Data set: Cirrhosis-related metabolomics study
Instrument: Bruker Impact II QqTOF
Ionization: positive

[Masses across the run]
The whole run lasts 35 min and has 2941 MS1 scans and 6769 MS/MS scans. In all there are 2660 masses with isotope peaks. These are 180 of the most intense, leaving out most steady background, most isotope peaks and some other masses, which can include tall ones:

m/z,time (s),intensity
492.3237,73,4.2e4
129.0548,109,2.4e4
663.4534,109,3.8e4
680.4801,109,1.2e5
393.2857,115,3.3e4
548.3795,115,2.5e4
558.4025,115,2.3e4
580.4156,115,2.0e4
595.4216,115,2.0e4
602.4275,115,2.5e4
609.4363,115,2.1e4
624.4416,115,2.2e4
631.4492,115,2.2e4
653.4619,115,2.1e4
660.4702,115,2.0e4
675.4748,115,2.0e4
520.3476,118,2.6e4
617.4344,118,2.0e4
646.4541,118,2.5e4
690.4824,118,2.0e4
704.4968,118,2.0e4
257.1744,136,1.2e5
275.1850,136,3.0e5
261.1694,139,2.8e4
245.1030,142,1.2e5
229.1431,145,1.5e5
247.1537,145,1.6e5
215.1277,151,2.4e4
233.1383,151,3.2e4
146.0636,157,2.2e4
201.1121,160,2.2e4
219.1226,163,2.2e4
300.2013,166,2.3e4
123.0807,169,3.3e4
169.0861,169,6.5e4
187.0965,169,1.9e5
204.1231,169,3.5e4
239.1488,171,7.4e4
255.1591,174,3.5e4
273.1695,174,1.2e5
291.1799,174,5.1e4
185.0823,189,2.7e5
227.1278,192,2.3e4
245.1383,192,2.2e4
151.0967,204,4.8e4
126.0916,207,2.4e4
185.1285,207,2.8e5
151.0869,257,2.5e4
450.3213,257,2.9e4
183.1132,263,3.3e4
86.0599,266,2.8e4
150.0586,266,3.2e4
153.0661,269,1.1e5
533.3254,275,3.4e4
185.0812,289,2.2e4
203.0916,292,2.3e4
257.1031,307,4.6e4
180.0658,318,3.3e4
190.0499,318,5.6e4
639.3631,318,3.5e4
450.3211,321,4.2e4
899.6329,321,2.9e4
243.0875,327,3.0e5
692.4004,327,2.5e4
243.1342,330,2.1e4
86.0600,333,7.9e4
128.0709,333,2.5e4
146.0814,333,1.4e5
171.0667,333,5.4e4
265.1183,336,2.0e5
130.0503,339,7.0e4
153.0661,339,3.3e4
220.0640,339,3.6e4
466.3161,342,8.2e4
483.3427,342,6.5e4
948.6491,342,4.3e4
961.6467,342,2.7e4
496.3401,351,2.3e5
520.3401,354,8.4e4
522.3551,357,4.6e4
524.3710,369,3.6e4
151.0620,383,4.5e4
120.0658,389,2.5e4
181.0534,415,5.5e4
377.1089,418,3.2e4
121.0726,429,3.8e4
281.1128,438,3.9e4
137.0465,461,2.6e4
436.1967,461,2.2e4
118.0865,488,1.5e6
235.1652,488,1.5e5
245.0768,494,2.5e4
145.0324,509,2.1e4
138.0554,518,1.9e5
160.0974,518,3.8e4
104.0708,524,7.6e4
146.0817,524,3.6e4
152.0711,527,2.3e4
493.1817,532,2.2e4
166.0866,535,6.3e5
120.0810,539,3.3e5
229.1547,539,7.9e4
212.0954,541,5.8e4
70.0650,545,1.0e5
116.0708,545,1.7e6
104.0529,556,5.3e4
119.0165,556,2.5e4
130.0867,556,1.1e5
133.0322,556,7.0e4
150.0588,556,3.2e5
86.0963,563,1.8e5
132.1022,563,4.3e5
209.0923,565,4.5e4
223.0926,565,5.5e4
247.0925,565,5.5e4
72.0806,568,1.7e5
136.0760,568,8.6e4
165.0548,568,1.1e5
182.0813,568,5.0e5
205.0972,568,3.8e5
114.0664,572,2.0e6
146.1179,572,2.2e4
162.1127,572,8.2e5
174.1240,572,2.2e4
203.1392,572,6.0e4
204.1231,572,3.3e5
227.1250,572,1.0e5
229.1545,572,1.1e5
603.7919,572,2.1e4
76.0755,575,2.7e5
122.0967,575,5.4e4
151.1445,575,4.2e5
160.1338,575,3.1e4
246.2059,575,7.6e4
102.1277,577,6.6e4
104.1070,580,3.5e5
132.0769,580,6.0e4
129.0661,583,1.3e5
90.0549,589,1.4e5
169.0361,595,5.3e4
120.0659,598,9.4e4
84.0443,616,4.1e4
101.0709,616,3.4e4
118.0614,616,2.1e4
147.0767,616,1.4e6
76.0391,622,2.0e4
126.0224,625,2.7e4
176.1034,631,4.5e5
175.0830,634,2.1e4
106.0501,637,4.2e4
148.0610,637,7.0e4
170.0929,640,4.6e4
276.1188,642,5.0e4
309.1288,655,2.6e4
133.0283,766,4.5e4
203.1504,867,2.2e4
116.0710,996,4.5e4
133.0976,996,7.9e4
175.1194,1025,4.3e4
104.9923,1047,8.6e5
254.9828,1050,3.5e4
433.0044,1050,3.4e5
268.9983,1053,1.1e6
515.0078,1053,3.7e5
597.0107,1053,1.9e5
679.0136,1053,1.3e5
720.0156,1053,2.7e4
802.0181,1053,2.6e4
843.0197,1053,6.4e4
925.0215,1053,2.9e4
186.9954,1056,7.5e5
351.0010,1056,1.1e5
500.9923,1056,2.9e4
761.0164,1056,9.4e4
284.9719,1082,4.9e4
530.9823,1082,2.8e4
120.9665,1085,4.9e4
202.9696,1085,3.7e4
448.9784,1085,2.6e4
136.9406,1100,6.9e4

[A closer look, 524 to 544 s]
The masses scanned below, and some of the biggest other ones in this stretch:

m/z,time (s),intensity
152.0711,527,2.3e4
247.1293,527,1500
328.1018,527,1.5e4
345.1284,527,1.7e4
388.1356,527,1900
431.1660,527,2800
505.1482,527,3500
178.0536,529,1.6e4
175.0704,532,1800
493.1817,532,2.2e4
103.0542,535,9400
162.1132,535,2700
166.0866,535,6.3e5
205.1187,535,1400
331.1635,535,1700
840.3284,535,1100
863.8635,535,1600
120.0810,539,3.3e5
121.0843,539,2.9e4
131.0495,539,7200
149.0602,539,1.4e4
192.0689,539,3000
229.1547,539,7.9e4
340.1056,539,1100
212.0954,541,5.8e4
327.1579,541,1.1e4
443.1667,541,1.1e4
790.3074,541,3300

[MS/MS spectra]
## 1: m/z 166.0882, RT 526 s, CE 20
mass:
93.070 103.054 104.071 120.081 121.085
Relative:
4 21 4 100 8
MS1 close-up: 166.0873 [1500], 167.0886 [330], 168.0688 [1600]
Phenylalanine, NC(Cc1ccccc1)C(=O)O; C9H11NO2, [M+H]+. No standard was run. Estimated probability 0.94.
Possible structures for C9H11NO2 [M+H]+ (probability): Phenylalanine, NC(Cc1ccccc1)C(=O)O 94%; something else 6%
Fragment ions: 120.081: C8H10N+ phenylalanine immonium; 103.054: C8H7+ loss of CH5NO2

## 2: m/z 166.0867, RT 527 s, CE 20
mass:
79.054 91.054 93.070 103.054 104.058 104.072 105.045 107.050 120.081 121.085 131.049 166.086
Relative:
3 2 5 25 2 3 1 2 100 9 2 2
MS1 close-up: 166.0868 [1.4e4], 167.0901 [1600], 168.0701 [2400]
[M+H]+, C9H11NO2, NC(Cc1ccccc1)C(=O)O, Phenylalanine [level 2].
Fragment ions: 166.086: precursor; 120.081: C8H10N+ loss of CH2O2; 107.050: C7H7O+ loss of C2H5NO; 103.054: C8H7+ loss of CH5NO2; 93.070: C7H9+ loss of C2H3NO2; 91.054: C7H7+ loss of C2H5NO2; 79.054: C6H7+ loss of C3H5NO2

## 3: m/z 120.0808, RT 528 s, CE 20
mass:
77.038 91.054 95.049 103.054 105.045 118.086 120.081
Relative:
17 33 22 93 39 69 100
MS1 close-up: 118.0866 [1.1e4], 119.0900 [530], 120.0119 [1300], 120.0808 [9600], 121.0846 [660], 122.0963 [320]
Comes out with scan 1, which has this ion among its fragments, so it may be a piece broken off in the ion source. Going by this scan only: Composition C8H10N+; not identified further. Possibly formed in the source. Estimated probability 1.00.
Fragment ions: 120.081: precursor; 103.054: C8H7+ loss of NH3; 91.054: C7H7+ loss of CH3N; 77.038: C6H5+ loss of C2H5N

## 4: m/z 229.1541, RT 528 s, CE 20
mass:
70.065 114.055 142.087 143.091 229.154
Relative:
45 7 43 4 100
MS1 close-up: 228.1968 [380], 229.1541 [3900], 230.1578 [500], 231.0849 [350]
Ion formula probably C11H21N2O3+. Estimated probability 0.86.
Possible structures for C11H20N2O3 [M+H]+ (probability): ethyl 2-(propan-2-ylcarbamoyl)pyrrolidine-1-carboxylate, CCOC(=O)N1CCCC1C(=O)NC(C)C 11%; something else 89%
Fragment ions: 229.154: precursor; 142.087: C7H12NO2+ loss of C4H9NO; 114.055: C5H8NO2+; 70.065: C4H8N+

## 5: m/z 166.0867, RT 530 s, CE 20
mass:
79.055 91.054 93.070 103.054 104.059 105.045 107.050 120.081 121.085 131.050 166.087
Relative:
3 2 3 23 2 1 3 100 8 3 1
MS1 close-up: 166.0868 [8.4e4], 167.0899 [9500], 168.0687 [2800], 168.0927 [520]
C9H11NO2, seen as [M+H]+. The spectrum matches Phenylalanine, NC(Cc1ccccc1)C(=O)O (MSI level 2).
Fragment ions: 166.087: precursor; 131.050: C9H7O+ loss of H2O + NH3; 120.081: C8H10N+ loss of CH2O2; 107.050: C7H7O+ loss of C2H5NO; 103.054: C8H7+ loss of CH5NO2; 93.070: C7H9+ loss of C2H3NO2; 91.054: C7H7+ loss of C2H5NO2; 79.055: C6H7+ loss of C3H5NO2

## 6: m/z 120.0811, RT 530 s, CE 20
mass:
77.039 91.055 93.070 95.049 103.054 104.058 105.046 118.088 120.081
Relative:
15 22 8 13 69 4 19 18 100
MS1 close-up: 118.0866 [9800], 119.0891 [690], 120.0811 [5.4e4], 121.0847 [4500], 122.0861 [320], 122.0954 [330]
Appears at about the same time as scan 1, whose fragments include this mass, so it may be a piece broken off in the ion source. Going by this scan only: Composition C8H10N+; not identified further. Possibly formed in the source. Estimated probability 1.00.
Fragment ions: 120.081: precursor; 103.054: C8H7+ loss of NH3; 93.070: C7H9+ loss of HCN; 91.055: C7H7+ loss of CH3N; 77.039: C6H5+ loss of C2H5N

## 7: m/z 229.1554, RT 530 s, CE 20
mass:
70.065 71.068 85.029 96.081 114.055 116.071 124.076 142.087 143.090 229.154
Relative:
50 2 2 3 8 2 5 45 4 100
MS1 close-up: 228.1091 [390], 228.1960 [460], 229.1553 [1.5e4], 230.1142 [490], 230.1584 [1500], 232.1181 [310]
Tentatively Tmap, CC(C(=O)N1CCCC1C(=O)[O-])[N+](C)(C)C (C11H21N2O3, [M]+). Estimated probability 0.68.
Possible structures for C11H20N2O3 [M]+ (probability): Tmap, CC(C(=O)N1CCCC1C(=O)[O-])[N+](C)(C)C 68%; something else 32%
Fragment ions: 229.154: precursor; 142.087: C7H12NO2+ loss of C4H9NO; 124.076: C7H10NO+; 116.071: C5H10NO2+; 114.055: C5H8NO2+; 96.081: C6H10N+; 70.065: C4H8N+

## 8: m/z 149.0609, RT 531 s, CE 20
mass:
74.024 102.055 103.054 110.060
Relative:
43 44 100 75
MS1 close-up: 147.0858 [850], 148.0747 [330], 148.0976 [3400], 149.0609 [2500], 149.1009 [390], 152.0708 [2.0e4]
Composition C9H9O2+; not identified further. A better scan would help confirm this. Much of the strong signal is not assigned to this ion.

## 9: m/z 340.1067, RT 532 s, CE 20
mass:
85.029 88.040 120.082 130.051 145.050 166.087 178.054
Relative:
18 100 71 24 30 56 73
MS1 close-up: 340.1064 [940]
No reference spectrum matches. Candidate ion formulas, none certain: C12H22NO8S+ 0.43. Losses from the precursor: C6H10O5 to 178.054. By mass alone: 88.040 C3H6NO2+.

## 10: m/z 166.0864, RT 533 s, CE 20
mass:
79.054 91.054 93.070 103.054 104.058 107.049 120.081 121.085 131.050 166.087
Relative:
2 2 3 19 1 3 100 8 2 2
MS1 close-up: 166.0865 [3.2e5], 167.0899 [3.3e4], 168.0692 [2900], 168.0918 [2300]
C9H11NO2, seen as [M+H]+. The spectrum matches Phenylalanine, NC(Cc1ccccc1)C(=O)O (MSI level 2).
Fragment ions: 166.087: precursor; 131.050: C9H7O+ loss of H2O + NH3; 120.081: C8H10N+ loss of CH2O2; 107.049: C7H7O+ loss of C2H5NO; 103.054: C8H7+ loss of CH5NO2; 93.070: C7H9+ loss of C2H3NO2; 91.054: C7H7+ loss of C2H5NO2; 79.054: C6H7+ loss of C3H5NO2

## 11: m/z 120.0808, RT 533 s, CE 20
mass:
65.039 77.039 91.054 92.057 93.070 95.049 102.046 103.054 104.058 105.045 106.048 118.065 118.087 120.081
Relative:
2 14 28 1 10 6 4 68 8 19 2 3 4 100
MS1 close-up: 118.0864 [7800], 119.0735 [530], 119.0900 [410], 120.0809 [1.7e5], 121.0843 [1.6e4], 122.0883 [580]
Comes out with scan 1, which has this ion among its fragments, so it may be a piece formed before the scan. Going by this scan only: Composition C8H10N+; not identified further. Possibly formed in the source. Estimated probability 1.00.
Fragment ions: 120.081: precursor; 103.054: C8H7+ loss of NH3; 93.070: C7H9+ loss of HCN; 91.054: C7H7+ loss of CH3N; 77.039: C6H5+ loss of C2H5N

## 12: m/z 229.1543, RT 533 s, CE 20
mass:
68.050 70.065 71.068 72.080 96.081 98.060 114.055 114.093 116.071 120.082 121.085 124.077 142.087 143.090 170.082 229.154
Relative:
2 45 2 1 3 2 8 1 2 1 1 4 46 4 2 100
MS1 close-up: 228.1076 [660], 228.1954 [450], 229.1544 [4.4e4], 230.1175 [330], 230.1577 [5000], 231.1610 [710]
Tentatively Tmap, CC(C(=O)N1CCCC1C(=O)[O-])[N+](C)(C)C (C11H21N2O3, [M]+). Estimated probability 0.64.
Possible structures (probability): Tmap, CC(C(=O)N1CCCC1C(=O)[O-])[N+](C)(C)C as [M]+ 64%; C[N+](C)(C)CCC(=O)N1CCCC1C(=O)O as [M]+ (in silico) 3%; something else 33%
Fragment ions: 229.154: precursor; 170.082: C8H12NO3+ loss of C3H9N; 142.087: C7H12NO2+ loss of C4H9NO; 124.077: C7H10NO+; 114.055: C5H8NO2+; 96.081: C6H10N+; 70.065: C4H8N+

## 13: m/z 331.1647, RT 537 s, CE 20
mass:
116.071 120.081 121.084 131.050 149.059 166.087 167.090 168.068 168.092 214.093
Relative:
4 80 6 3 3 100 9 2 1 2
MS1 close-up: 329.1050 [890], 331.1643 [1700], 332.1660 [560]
Comes out with scan 1, and the two masses fit one molecule, C9H11NO2, as [M+H]+ there and [2M+H]+ here. The ion is then C18H23N2O4+.
Fragment ions: 166.087: C9H12NO2+; 120.081: C8H10N+; 116.071: C5H10NO2+

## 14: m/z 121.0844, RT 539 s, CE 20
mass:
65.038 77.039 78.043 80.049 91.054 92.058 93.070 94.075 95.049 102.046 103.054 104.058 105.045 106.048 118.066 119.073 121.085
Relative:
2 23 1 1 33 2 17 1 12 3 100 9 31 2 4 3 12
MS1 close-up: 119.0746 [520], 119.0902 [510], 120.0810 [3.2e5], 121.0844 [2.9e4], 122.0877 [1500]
Ion formula probably C8H10N+. What was isolated is the M+1 isotope of that ion. Estimated probability 0.90.

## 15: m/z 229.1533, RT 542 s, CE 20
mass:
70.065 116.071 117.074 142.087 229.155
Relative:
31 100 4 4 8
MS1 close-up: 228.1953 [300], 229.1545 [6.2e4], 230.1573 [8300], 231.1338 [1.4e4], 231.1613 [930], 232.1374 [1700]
Likely formula C11H20N2O3 ([M+H]+, ion C11H21N2O3+). Estimated probability 0.84.
Fragment ions: 229.155: precursor; 142.087: C7H12NO2+ loss of C4H9NO; 116.071: C5H10NO2+; 70.065: C4H8N+

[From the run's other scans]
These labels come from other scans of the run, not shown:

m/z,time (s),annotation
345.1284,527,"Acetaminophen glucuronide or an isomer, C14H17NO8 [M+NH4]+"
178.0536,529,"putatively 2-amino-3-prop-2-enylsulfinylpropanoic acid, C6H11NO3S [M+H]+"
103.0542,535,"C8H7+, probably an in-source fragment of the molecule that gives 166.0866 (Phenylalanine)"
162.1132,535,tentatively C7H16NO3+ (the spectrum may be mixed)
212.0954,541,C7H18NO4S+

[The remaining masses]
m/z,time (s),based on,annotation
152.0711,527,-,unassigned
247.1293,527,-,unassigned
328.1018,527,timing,probably [M+H]+ of the molecule that gives 345.1284 (Acetaminophen glucuronide or an isomer)
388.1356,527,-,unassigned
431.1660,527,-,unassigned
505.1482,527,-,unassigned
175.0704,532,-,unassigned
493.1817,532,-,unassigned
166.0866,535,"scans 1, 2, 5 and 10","Phenylalanine, C9H11NO2 [M+H]+"
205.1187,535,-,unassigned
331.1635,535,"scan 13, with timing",probably [2M+H]+ of the molecule that gives 166.0866 (Phenylalanine)
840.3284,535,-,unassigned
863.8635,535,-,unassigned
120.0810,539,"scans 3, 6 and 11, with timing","C8H10N+, probably an in-source fragment of the molecule that gives 166.0866 (Phenylalanine)"
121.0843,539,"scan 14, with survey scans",probably an isotope peak of 120.0810
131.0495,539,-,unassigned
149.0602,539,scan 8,probably C9H9O2+ (the spectrum may be mixed)
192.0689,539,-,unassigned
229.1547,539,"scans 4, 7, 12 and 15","tentatively Tmap, C11H21N2O3 [M]+"
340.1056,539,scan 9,unassigned
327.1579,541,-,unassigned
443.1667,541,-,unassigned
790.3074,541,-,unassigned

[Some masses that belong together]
- At 527 s, 2 masses probably come from one molecule, Acetaminophen glucuronide or an isomer (C14H17NO8): 345.1284 [M+NH4]+ and 328.1018 [M+H]+.
- At 535 s, 4 masses probably come from one molecule, Phenylalanine (C9H11NO2): 166.0866 [M+H]+, 331.1635 [2M+H]+, 103.0542 fragment and 120.0810 fragment.